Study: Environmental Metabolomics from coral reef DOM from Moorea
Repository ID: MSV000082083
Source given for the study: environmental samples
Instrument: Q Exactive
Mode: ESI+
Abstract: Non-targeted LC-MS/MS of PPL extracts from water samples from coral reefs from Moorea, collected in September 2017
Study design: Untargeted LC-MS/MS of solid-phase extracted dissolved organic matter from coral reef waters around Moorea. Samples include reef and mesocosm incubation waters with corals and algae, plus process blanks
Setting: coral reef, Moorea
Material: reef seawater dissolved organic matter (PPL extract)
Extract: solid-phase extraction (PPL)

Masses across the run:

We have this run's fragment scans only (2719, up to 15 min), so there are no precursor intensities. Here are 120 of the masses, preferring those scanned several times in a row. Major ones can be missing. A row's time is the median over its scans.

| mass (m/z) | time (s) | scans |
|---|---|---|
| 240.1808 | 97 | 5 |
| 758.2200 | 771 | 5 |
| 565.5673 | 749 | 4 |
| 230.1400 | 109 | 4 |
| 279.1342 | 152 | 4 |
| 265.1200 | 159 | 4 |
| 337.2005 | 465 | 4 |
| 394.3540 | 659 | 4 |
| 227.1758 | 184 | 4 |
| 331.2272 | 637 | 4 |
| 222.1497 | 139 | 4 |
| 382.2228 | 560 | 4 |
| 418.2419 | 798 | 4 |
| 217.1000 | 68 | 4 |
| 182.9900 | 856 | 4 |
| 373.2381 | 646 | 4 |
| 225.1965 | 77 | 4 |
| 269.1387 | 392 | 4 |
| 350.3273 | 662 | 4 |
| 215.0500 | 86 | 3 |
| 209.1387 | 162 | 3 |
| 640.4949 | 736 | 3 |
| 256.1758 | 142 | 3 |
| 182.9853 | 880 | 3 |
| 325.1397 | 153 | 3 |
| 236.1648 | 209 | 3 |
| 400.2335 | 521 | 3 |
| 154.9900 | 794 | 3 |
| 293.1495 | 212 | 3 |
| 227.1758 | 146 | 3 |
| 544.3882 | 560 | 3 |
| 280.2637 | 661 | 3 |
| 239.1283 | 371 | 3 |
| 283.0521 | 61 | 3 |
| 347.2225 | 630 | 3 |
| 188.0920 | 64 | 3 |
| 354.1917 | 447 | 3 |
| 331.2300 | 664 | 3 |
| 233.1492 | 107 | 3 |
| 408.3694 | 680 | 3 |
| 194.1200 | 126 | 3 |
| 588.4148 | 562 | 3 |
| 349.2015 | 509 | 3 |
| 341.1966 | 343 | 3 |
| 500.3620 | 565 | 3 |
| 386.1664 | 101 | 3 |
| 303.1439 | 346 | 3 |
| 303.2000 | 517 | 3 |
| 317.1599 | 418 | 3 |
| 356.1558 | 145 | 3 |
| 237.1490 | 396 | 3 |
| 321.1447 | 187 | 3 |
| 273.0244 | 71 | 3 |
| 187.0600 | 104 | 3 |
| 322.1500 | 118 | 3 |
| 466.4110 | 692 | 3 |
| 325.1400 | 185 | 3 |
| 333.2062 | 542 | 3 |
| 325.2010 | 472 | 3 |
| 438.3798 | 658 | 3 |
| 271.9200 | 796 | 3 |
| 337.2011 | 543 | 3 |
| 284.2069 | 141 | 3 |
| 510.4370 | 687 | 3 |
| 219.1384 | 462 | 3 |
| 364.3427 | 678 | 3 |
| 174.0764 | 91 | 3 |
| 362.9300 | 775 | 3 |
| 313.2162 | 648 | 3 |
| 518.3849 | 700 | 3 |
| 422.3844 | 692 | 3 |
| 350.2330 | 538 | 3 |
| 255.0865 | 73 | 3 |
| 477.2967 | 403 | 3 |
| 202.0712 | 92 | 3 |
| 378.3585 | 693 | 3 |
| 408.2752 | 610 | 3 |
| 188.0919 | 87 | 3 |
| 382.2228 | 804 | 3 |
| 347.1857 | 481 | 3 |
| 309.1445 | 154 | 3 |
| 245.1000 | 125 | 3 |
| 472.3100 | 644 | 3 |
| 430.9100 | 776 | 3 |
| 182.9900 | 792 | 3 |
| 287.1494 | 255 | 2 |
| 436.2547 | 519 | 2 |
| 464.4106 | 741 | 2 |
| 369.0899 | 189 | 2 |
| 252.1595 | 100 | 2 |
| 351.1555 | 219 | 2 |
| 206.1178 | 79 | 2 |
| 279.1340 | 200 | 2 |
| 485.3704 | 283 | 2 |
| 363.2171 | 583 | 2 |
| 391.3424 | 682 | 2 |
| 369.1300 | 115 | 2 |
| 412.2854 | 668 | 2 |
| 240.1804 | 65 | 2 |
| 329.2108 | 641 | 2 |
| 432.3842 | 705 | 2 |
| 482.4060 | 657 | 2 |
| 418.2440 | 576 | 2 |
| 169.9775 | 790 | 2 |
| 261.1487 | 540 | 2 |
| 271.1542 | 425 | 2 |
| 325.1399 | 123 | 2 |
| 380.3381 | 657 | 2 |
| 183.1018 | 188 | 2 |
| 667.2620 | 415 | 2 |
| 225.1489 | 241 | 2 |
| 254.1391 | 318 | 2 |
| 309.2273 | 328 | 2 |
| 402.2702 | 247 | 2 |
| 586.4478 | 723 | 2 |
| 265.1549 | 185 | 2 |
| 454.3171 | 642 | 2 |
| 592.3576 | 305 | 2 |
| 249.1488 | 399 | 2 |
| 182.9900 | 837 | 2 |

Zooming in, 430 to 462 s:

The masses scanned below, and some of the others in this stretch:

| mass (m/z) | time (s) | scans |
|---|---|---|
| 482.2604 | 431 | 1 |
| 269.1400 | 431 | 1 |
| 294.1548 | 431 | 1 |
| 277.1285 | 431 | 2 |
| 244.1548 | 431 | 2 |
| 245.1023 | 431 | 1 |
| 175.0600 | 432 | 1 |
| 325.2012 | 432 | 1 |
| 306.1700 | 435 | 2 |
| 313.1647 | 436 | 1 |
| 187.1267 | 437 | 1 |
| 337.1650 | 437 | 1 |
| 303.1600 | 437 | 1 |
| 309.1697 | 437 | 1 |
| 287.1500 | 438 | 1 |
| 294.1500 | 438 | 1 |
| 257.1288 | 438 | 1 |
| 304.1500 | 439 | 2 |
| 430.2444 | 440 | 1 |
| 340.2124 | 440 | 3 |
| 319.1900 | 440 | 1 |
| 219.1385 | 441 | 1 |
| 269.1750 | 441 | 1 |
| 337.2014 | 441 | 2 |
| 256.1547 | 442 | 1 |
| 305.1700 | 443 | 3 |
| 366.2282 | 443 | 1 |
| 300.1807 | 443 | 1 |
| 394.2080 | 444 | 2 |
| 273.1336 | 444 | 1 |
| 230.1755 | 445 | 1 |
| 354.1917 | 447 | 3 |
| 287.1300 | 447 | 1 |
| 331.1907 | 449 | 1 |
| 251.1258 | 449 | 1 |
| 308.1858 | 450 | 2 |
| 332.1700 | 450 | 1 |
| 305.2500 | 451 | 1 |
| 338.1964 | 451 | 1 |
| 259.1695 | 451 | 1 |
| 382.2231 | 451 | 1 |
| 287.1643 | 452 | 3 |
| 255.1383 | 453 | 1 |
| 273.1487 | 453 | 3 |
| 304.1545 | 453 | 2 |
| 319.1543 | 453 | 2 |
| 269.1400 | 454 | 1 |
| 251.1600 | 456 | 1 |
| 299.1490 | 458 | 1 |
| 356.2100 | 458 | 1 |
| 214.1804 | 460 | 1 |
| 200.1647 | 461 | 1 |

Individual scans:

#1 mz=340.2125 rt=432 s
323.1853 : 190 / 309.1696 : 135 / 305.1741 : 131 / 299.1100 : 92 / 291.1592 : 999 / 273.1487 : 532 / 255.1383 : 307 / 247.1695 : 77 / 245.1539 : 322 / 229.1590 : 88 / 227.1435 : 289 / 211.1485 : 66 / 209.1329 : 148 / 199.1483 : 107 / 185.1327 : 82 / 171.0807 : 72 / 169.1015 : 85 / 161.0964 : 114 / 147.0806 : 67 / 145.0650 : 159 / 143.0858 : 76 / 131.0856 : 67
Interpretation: Ion formula C18H30NO5+; adduct and structure open. (p = 1.00).
Assigned peaks: 323.1853 = C18H27O5+ loss of NH3 | 309.1696 = C17H25O5+ loss of CH5N | 305.1741 = C18H25O4+ loss of H2O + NH3 | 291.1592 = C17H23O4+ | 273.1487 = C17H21O3+ | 255.1383 = C17H19O2+ | 247.1695 = C16H23O2+ loss of C2H7NO3 | 245.1539 = C16H21O2+ | 229.1590 = C16H21O+ | 227.1435 = C16H19O+ | 211.1485 = C16H19+ | 209.1329 = C16H17+ | 199.1483 = C15H19+ | 185.1327 = C14H17+ | 171.0807 = C12H11O+ | 169.1015 = C13H13+ | 161.0964 = C11H13O+ | 147.0806 = C10H11O+ | 145.0650 = C10H9O+ | 143.0858 = C11H11+ | 131.0856 = C10H11+

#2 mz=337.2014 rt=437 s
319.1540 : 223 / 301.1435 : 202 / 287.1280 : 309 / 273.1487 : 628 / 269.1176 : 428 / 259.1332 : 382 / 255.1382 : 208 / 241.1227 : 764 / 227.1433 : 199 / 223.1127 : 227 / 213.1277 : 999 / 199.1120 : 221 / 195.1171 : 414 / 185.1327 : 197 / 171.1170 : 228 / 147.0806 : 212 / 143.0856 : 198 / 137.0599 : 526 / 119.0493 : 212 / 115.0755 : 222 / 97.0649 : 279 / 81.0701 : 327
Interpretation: Reads as calcium adduct ion (CaC13H33N2O5+). (p = 0.59)

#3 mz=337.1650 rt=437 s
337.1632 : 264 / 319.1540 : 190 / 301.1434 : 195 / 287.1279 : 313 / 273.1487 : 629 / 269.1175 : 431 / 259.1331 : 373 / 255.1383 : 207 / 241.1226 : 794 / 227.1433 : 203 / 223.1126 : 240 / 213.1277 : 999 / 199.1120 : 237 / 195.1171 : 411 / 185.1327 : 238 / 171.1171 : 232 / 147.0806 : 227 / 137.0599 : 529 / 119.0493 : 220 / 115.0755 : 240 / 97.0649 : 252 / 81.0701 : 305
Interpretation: Ion formula C18H25O6+; adduct and structure open. (p = 1.00).
Assigned peaks: 337.1632 = precursor | 319.1540 = C18H23O5+ loss of H2O | 301.1434 = C18H21O4+ loss of 2 H2O | 287.1279 = C17H19O4+ | 273.1487 = C17H21O3+ loss of CH2O2 + H2O | 269.1175 = C17H17O3+ | 259.1331 = C16H19O3+ loss of C2H6O3 | 255.1383 = C17H19O2+ | 241.1226 = C16H17O2+ | 227.1433 = C16H19O+ | 223.1126 = C16H15O+ | 213.1277 = C15H17O+ | 199.1120 = C14H15O+ | 195.1171 = C15H15+ | 185.1327 = C14H17+ | 171.1171 = C13H15+ | 147.0806 = C10H11O+ | 137.0599 = C8H9O2+ | 119.0493 = C8H7O+ | 115.0755 = C6H11O2+ | 97.0649 = C6H9O+ | 81.0701 = C6H9+

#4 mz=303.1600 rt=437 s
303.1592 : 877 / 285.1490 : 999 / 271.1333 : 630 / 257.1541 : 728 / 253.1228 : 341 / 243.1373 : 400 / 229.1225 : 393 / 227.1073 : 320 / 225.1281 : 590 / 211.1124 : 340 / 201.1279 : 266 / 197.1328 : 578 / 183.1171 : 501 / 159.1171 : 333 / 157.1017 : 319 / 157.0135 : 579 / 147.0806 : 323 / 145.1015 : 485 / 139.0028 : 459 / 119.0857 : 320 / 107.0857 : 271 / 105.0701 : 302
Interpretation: Ion formula C18H23O4+; adduct and structure open. (p = 0.96).
Assigned peaks: 303.1592 = precursor | 285.1490 = C18H21O3+ loss of H2O | 271.1333 = C17H19O3+ loss of CH4O | 257.1541 = C17H21O2+ loss of CH2O2 | 253.1228 = C17H17O2+ | 243.1373 = C16H19O2+ loss of C2H4O2 | 229.1225 = C15H17O2+ loss of C3H6O2 | 227.1073 = C15H15O2+ loss of C3H8O2 | 225.1281 = C16H17O+ loss of C2H6O3 | 211.1124 = C15H15O+ loss of C3H8O3 | 201.1279 = C14H17O+ | 197.1328 = C15H17+ | 183.1171 = C14H15+ | 159.1171 = C12H15+ | 157.1017 = C12H13+ | 147.0806 = C10H11O+ | 145.1015 = C11H13+ | 119.0857 = C9H11+ | 107.0857 = C8H11+ | 105.0701 = C8H9+

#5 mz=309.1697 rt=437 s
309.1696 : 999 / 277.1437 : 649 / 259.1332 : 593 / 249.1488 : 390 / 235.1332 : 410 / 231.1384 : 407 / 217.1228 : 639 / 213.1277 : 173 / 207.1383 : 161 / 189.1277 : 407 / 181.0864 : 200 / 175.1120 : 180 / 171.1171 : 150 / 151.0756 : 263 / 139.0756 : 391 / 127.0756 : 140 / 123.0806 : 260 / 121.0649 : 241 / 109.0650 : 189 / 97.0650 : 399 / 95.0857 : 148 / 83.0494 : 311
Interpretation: Ion formula C17H25O5+; adduct and structure open. (p = 1.00).
Assigned peaks: 309.1696 = precursor | 277.1437 = C16H21O4+ loss of CH4O | 259.1332 = C16H19O3+ | 249.1488 = C15H21O3+ loss of C2H4O2 | 235.1332 = C14H19O3+ loss of C3H6O2 | 231.1384 = C15H19O2+ loss of C2H6O3 | 217.1228 = C14H17O2+ loss of C3H8O3 | 213.1277 = C15H17O+ | 207.1383 = C13H19O2+ | 189.1277 = C13H17O+ | 181.0864 = C10H13O3+ | 175.1120 = C12H15O+ | 171.1171 = C13H15+ | 151.0756 = C9H11O2+ | 139.0756 = C8H11O2+ | 127.0756 = C7H11O2+ | 123.0806 = C8H11O+ | 121.0649 = C8H9O+ | 109.0650 = C7H9O+ | 97.0650 = C6H9O+ | 95.0857 = C7H11+ | 83.0494 = C5H7O+

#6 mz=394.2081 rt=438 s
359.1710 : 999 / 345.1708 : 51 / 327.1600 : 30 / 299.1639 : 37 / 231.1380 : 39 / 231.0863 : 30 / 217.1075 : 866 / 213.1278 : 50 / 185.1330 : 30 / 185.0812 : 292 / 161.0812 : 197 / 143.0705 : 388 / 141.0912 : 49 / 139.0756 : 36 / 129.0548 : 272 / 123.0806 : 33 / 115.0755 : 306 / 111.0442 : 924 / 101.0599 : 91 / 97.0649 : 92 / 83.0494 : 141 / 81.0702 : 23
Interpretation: C17H32NO9+; most likely C17H28O9 as [M+NH4]+. No structure assigned. (p = 0.99).
Assigned peaks: 359.1710 = C17H27O8+ loss of H2O + NH3 | 217.1075 = C10H17O5+ | 213.1278 = C15H17O+ | 185.0812 = C9H13O4+ | 161.0812 = C7H13O4+ | 143.0705 = C7H11O3+ | 141.0912 = C8H13O2+ | 129.0548 = C6H9O3+ | 115.0755 = C6H11O2+ | 111.0442 = C6H7O2+ | 101.0599 = C5H9O2+ | 97.0649 = C6H9O+ | 83.0494 = C5H7O+

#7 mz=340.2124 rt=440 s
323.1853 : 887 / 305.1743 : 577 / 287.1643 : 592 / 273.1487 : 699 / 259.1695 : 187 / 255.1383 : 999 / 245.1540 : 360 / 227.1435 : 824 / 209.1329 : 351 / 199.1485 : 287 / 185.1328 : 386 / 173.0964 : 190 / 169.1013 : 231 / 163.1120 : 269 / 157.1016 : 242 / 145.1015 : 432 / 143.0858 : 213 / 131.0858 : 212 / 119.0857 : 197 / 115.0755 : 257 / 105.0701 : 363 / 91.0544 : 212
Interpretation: C18H30NO5+; most likely C18H26O5 as [M+NH4]+. No structure assigned. (p = 0.97).
Assigned peaks: 323.1853 = C18H27O5+ loss of NH3 | 305.1743 = C18H25O4+ loss of H2O + NH3 | 287.1643 = C18H23O3+ loss of 2 H2O + NH3 | 273.1487 = C17H21O3+ | 259.1695 = C17H23O2+ | 255.1383 = C17H19O2+ | 245.1540 = C16H21O2+ | 227.1435 = C16H19O+ | 209.1329 = C16H17+ | 199.1485 = C15H19+ | 185.1328 = C14H17+ | 173.0964 = C12H13O+ | 169.1013 = C13H13+ | 163.1120 = C11H15O+ | 157.1016 = C12H13+ | 145.1015 = C11H13+ | 143.0858 = C11H11+ | 131.0858 = C10H11+ | 119.0857 = C9H11+ | 115.0755 = C6H11O2+ | 105.0701 = C8H9+ | 91.0544 = C7H7+

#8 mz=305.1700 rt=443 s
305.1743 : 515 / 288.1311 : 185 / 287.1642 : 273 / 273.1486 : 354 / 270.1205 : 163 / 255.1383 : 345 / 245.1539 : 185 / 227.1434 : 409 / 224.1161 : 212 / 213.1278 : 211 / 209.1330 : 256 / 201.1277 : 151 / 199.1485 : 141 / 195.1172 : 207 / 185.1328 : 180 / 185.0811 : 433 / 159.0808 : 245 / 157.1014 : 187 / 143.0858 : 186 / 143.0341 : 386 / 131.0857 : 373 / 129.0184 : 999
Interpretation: Fragments with one fitting formula: 157.1014 C12H13+, 143.0858 C11H11+, 143.0341 C6H7O4+, 131.0857 C10H11+, 129.0184 C5H5O4+. Formula: undetermined. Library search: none.

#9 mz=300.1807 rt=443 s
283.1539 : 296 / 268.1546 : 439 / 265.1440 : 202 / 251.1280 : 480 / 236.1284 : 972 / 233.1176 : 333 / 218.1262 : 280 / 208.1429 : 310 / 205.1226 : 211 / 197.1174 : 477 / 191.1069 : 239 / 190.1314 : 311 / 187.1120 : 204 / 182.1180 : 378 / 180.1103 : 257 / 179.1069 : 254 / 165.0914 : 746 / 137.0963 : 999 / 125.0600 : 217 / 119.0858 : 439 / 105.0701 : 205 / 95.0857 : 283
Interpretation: Ion formula C15H26NO5+; adduct and structure open. (p = 0.98).
Assigned peaks: 283.1539 = C15H23O5+ loss of NH3 | 268.1546 = C14H22NO4+ loss of CH4O | 265.1440 = C15H21O4+ loss of H2O + NH3 | 251.1280 = C14H19O4+ | 236.1284 = C13H18NO3+ | 233.1176 = C14H17O3+ | 205.1226 = C13H17O2+ | 197.1174 = C11H17O3+ | 191.1069 = C12H15O2+ | 187.1120 = C13H15O+ | 182.1180 = C10H16NO2+ | 179.1069 = C11H15O2+ | 165.0914 = C10H13O2+ | 137.0963 = C9H13O+ | 125.0600 = C7H9O2+ | 119.0858 = C9H11+ | 105.0701 = C8H9+ | 95.0857 = C7H11+

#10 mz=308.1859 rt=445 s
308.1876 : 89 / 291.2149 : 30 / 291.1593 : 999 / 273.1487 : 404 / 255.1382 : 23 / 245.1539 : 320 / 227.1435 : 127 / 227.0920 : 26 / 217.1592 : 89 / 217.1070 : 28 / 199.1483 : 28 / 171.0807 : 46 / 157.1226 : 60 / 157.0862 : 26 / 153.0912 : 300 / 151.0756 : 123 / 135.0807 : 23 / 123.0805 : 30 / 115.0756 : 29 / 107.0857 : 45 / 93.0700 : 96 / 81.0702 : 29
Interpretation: C17H26NO4+; most likely C17H22O4 as [M+NH4]+. No structure assigned. (p = 0.98).
Assigned peaks: 308.1876 = precursor | 291.1593 = C17H23O4+ loss of NH3 | 273.1487 = C17H21O3+ loss of H2O + NH3 | 245.1539 = C16H21O2+ loss of CH5NO2 | 227.1435 = C16H19O+ | 217.1592 = C15H21O+ loss of C2H5NO3 | 157.1226 = C9H17O2+ | 153.0912 = C9H13O2+ | 151.0756 = C9H11O2+ | 107.0857 = C8H11+ | 93.0700 = C7H9+

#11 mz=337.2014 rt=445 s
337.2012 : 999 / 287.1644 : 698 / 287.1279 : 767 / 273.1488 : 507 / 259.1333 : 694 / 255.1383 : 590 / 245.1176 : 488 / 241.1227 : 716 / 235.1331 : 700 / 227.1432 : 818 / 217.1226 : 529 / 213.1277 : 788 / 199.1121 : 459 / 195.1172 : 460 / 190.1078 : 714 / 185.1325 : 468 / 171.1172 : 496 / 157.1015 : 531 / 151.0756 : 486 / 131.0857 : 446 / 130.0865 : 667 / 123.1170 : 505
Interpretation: C19H29O5+; most likely C19H28O5 as [M+H]+. No structure assigned. (p = 0.72).
Assigned peaks: 337.2012 = precursor | 287.1644 = C18H23O3+ | 273.1488 = C17H21O3+ | 259.1333 = C16H19O3+ | 255.1383 = C17H19O2+ | 241.1227 = C16H17O2+ | 235.1331 = C14H19O3+ | 227.1432 = C16H19O+ | 217.1226 = C14H17O2+ | 185.1325 = C14H17+ | 171.1172 = C13H15+ | 157.1015 = C12H13+ | 151.0756 = C9H11O2+ | 131.0857 = C10H11+ | 123.1170 = C9H15+

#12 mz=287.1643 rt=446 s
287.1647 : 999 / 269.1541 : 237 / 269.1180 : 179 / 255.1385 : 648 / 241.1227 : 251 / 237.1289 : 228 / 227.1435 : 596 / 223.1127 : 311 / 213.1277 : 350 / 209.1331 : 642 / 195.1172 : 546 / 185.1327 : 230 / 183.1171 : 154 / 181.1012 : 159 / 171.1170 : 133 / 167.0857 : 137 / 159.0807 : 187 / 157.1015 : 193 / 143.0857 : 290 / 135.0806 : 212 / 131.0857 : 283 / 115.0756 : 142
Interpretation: Ion formula C18H23O3+; adduct and structure open. (p = 1.00).
Assigned peaks: 287.1647 = precursor | 269.1541 = C18H21O2+ loss of H2O | 255.1385 = C17H19O2+ loss of CH4O | 241.1227 = C16H17O2+ loss of C2H6O | 227.1435 = C16H19O+ loss of C2H4O2 | 223.1127 = C16H15O+ | 213.1277 = C15H17O+ loss of C3H6O2 | 209.1331 = C16H17+ loss of C2H6O3 | 195.1172 = C15H15+ loss of C3H8O3 | 185.1327 = C14H17+ | 183.1171 = C14H15+ | 181.1012 = C14H13+ | 171.1170 = C13H15+ | 167.0857 = C13H11+ | 159.0807 = C11H11O+ | 157.1015 = C12H13+ | 143.0857 = C11H11+ | 135.0806 = C9H11O+ | 131.0857 = C10H11+ | 115.0756 = C6H11O2+

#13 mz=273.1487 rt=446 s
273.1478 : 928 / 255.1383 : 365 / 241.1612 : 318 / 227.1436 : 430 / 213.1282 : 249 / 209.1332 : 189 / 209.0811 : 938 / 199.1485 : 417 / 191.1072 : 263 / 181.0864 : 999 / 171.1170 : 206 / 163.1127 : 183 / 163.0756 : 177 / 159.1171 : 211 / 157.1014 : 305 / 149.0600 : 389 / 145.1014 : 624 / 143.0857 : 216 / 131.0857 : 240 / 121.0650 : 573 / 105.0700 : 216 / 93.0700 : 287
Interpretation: Ion formula C17H21O3+; adduct and structure open. (p = 0.98).
Assigned peaks: 273.1478 = precursor | 255.1383 = C17H19O2+ loss of H2O | 227.1436 = C16H19O+ loss of CH2O2 | 213.1282 = C15H17O+ loss of C2H4O2 | 209.1332 = C16H17+ loss of CH2O2 + H2O | 199.1485 = C15H19+ loss of C2H2O3 | 191.1072 = C12H15O2+ loss of C5H6O | 181.0864 = C10H13O3+ loss of C7H8 | 171.1170 = C13H15+ | 163.1127 = C11H15O+ | 163.0756 = C10H11O2+ | 159.1171 = C12H15+ | 157.1014 = C12H13+ | 149.0600 = C9H9O2+ | 145.1014 = C11H13+ | 143.0857 = C11H11+ | 131.0857 = C10H11+ | 121.0650 = C8H9O+ | 105.0700 = C8H9+ | 93.0700 = C7H9+

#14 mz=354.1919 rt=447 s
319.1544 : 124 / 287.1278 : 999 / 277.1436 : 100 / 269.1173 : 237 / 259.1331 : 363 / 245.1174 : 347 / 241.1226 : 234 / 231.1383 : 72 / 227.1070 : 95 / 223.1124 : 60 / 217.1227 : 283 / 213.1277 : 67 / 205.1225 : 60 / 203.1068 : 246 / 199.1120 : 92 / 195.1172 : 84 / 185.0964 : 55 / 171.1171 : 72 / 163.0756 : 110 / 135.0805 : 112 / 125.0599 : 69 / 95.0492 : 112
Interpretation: C18H28NO6+; most likely C18H24O6 as [M+NH4]+. No structure assigned. (p = 1.00).
Assigned peaks: 319.1544 = C18H23O5+ loss of H2O + NH3 | 287.1278 = C17H19O4+ | 277.1436 = C16H21O4+ loss of C2H7NO2 | 269.1173 = C17H17O3+ | 259.1331 = C16H19O3+ | 245.1174 = C15H17O3+ | 241.1226 = C16H17O2+ | 231.1383 = C15H19O2+ | 227.1070 = C15H15O2+ | 223.1124 = C16H15O+ | 217.1227 = C14H17O2+ | 213.1277 = C15H17O+ | 205.1225 = C13H17O2+ | 203.1068 = C13H15O2+ | 195.1172 = C15H15+ | 185.0964 = C13H13O+ | 171.1171 = C13H15+ | 163.0756 = C10H11O2+ | 135.0805 = C9H11O+ | 125.0599 = C7H9O2+ | 95.0492 = C6H7O+

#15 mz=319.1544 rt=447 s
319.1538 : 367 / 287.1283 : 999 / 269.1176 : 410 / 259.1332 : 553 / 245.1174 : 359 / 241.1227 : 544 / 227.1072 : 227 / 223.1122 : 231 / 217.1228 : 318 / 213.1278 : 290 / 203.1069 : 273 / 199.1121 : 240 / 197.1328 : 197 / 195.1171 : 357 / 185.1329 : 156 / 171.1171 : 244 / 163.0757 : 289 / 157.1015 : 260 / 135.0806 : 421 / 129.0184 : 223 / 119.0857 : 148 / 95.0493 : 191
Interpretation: Ion formula C18H23O5+; adduct and structure open. (p = 1.00).
Assigned peaks: 319.1538 = precursor | 287.1283 = C17H19O4+ loss of CH4O | 269.1176 = C17H17O3+ | 259.1332 = C16H19O3+ loss of C2H4O2 | 245.1174 = C15H17O3+ loss of C3H6O2 | 241.1227 = C16H17O2+ loss of C2H6O3 | 227.1072 = C15H15O2+ loss of C3H8O3 | 223.1122 = C16H15O+ | 217.1228 = C14H17O2+ | 213.1278 = C15H17O+ | 203.1069 = C13H15O2+ | 199.1121 = C14H15O+ | 197.1328 = C15H17+ | 195.1171 = C15H15+ | 185.1329 = C14H17+ | 171.1171 = C13H15+ | 163.0757 = C10H11O2+ | 157.1015 = C12H13+ | 135.0806 = C9H11O+ | 129.0184 = C5H5O4+ | 119.0857 = C9H11+ | 95.0493 = C6H7O+

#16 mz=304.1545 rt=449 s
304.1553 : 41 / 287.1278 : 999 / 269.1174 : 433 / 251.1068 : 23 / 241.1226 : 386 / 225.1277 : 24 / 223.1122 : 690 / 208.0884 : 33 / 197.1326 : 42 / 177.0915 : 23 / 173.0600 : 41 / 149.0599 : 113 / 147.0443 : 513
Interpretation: C17H22NO4+; most likely C17H18O4 as [M+NH4]+. No structure assigned. (p = 0.96).
Assigned peaks: 304.1553 = precursor | 287.1278 = C17H19O4+ loss of NH3 | 269.1174 = C17H17O3+ loss of H2O + NH3 | 241.1226 = C16H17O2+ loss of CH5NO2 | 223.1122 = C16H15O+ | 197.1326 = C15H17+ | 173.0600 = C11H9O2+ | 149.0599 = C9H9O2+ | 147.0443 = C9H7O2+

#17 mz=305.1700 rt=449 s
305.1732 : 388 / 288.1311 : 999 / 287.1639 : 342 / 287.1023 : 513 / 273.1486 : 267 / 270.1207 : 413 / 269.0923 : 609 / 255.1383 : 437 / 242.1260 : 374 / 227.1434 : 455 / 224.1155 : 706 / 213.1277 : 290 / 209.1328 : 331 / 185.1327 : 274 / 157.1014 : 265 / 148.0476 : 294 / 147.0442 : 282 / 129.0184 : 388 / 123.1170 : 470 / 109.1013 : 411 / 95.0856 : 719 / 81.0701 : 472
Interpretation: Fragments with one fitting formula: 157.1014 C12H13+, 129.0184 C5H5O4+, 123.1170 C9H15+, 109.1013 C8H13+, 95.0856 C7H11+, 81.0701 C6H9+. Formula: undetermined. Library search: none.

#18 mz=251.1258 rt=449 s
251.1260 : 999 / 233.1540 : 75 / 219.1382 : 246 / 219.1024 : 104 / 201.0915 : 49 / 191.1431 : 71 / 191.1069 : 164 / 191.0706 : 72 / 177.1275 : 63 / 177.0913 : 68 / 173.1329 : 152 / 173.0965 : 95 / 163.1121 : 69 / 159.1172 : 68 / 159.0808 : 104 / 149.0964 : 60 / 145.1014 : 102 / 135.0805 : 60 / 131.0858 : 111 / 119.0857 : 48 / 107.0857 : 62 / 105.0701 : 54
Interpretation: C12H20NaO4+; most likely C12H20O4 as [M+Na]+. No structure assigned. A better scan would help confirm this. (p = 0.84).
Assigned peaks: 251.1260 = precursor | 191.1069 = C12H15O2+ | 177.1275 = C12H17O+ | 177.0913 = C11H13O2+ | 173.0965 = C12H13O+ | 163.1121 = C11H15O+ | 159.1172 = C12H15+ | 159.0808 = C11H11O+ | 149.0964 = C10H13O+ | 145.1014 = C11H13+ | 135.0805 = C9H11O+ | 131.0858 = C10H11+ | 119.0857 = C9H11+ | 107.0857 = C8H11+ | 105.0701 = C8H9+

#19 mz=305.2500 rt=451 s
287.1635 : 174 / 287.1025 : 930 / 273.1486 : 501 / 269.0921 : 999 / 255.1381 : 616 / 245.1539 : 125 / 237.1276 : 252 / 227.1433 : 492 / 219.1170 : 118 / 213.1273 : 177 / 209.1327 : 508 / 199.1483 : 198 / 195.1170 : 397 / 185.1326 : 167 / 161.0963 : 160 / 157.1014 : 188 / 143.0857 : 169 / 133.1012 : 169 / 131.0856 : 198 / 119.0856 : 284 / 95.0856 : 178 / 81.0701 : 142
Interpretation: Fragments with one fitting formula: 95.0856 C7H11+, 81.0701 C6H9+. Formula: undetermined. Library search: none.

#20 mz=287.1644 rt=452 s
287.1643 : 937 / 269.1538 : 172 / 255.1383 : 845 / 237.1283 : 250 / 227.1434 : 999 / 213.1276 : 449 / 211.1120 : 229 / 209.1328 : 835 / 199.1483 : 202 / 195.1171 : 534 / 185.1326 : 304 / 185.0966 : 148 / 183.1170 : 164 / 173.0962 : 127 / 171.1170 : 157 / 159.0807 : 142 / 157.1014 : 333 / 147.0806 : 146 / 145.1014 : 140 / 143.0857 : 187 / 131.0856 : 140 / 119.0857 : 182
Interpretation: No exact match. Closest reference: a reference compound, COC(=O)C1=CC(O)C23OOC1CC2(C)CCC3C(C)C ([M+H-2H2O]+ 261.1485), shifted by +26.0157 (+C2H2). 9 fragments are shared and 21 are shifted. That gives C18H23O3+. The scaffold is a hypothesis.
Assigned peaks: 287.1643 = precursor | 269.1538 = C18H21O2+ loss of H2O | 255.1383 = C17H19O2+ loss of CH4O | 237.1283 = C17H17O+ | 227.1434 = C16H19O+ loss of C2H4O2 | 213.1276 = C15H17O+ loss of C3H6O2 | 211.1120 = C15H15O+ loss of C3H8O2 | 209.1328 = C16H17+ loss of C2H6O3 | 199.1483 = C15H19+ loss of C3H4O3 | 185.1326 = C14H17+ | 185.0966 = C13H13O+ | 183.1170 = C14H15+ | 173.0962 = C12H13O+ | 171.1170 = C13H15+ | 159.0807 = C11H11O+ | 157.1014 = C12H13+ | 145.1014 = C11H13+ | 143.0857 = C11H11+ | 131.0856 = C10H11+ | 119.0857 = C9H11+

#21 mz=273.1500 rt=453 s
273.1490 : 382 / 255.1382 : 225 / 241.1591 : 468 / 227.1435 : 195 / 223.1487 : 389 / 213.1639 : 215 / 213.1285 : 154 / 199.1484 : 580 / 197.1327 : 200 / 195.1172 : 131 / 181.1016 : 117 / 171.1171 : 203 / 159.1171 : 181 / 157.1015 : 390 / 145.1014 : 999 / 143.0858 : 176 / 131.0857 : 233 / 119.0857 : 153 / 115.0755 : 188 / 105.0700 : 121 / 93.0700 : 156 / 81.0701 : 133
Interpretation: Ion formula C17H21O3+; adduct and structure open. (p = 0.99).
Assigned peaks: 273.1490 = precursor | 255.1382 = C17H19O2+ loss of H2O | 227.1435 = C16H19O+ loss of CH2O2 | 213.1285 = C15H17O+ loss of C2H4O2 | 199.1484 = C15H19+ loss of C2H2O3 | 197.1327 = C15H17+ loss of C2H4O3 | 195.1172 = C15H15+ loss of C2H6O3 | 181.1016 = C14H13+ loss of C3H8O3 | 171.1171 = C13H15+ | 159.1171 = C12H15+ | 157.1015 = C12H13+ | 145.1014 = C11H13+ | 143.0858 = C11H11+ | 131.0857 = C10H11+ | 119.0857 = C9H11+ | 115.0755 = C6H11O2+ | 105.0700 = C8H9+ | 93.0700 = C7H9+ | 81.0701 = C6H9+

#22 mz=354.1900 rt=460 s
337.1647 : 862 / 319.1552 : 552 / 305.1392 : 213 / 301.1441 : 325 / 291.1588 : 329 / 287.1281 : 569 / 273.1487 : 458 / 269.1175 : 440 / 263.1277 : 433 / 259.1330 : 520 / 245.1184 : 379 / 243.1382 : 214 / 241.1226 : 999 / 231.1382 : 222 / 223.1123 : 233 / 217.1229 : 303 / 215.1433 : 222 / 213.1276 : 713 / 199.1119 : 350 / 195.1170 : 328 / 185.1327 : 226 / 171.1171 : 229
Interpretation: Reads as calcium adduct ion (CaC18H34O2S+). (p = 0.63)

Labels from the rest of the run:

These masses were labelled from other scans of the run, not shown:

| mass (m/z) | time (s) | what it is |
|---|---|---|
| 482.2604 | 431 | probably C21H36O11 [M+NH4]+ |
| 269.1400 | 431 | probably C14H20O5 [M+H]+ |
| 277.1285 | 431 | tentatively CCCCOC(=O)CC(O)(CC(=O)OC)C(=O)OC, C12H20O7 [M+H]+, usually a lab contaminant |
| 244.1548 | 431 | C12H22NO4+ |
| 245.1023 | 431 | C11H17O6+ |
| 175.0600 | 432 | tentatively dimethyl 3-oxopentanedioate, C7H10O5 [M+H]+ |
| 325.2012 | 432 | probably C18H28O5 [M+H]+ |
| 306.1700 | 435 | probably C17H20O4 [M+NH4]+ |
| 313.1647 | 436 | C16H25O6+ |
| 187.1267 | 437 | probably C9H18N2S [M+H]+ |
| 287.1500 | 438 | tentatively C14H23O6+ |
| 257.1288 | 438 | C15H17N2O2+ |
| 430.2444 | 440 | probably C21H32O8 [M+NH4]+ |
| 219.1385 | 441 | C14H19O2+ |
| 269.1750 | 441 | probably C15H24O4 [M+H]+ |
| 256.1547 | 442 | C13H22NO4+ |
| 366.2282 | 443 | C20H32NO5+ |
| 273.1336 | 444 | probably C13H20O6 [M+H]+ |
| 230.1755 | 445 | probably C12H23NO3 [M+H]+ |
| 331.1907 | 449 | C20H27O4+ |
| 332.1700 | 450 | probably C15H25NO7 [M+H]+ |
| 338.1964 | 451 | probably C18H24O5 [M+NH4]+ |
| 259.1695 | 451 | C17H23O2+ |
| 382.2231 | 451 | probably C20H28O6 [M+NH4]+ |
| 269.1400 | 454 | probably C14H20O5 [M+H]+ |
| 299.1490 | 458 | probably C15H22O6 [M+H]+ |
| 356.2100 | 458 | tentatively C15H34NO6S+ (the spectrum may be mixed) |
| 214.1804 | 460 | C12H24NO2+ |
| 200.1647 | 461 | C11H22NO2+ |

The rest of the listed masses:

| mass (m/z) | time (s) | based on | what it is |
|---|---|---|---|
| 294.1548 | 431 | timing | probably [M+NH4]+ of the molecule that gives 277.1285 (tentatively CCCCOC(=O)CC(O)(CC(=O)OC)C(=O)OC), usually a lab contaminant |
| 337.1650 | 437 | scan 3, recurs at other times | C18H25O6+ (perhaps background, or a peak's tail) |
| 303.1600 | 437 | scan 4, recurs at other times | C18H23O4+ (perhaps background, or a peak's tail) |
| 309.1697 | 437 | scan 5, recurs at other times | C17H25O5+ (perhaps background, or a peak's tail) |
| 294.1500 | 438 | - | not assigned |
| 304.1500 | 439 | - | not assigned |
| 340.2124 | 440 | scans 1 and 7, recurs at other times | probably C18H26O5 [M+NH4]+ (perhaps background, or a peak's tail) |
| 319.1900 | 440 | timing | probably [M+H-H2O]+ of the molecule that gives 337.2014 (C19H28O5) |
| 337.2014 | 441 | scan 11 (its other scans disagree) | probably C19H28O5 [M+H]+ |
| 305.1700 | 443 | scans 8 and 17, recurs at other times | not assigned (perhaps background, or a peak's tail) |
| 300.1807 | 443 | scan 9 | C15H26NO5+ |
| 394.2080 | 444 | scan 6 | probably C17H28O9 [M+NH4]+ |
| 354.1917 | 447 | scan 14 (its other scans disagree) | probably C18H24O6 [M+NH4]+ |
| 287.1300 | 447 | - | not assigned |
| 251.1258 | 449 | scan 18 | probably C12H20O4 [M+Na]+ |
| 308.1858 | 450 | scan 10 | probably C17H22O4 [M+NH4]+ |
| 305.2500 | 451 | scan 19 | not assigned |
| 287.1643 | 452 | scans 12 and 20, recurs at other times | C18H23O3+ (perhaps background, or a peak's tail) |
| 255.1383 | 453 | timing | probably [M+H-2H2O]+ of the molecule that gives 308.1858 (C17H22O4) |
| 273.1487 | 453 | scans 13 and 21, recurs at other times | C17H21O3+ (perhaps background, or a peak's tail) |
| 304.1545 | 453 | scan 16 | probably C17H18O4 [M+NH4]+ |
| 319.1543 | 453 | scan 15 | C18H23O5+ |
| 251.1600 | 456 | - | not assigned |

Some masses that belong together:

- At 431 s, 2 masses probably come from one molecule, tentatively CCCCOC(=O)CC(O)(CC(=O)OC)C(=O)OC (C12H20O7), usually a lab contaminant: 277.1285 [M+H]+ and 294.1548 [M+NH4]+.
- At 441 s, 2 masses probably come from one molecule, C19H28O5: 337.2014 [M+H]+ and 319.1900 [M+H-H2O]+.
- At 450 s, 2 masses probably come from one molecule, C17H22O4: 308.1858 [M+NH4]+ and 255.1383 [M+H-2H2O]+.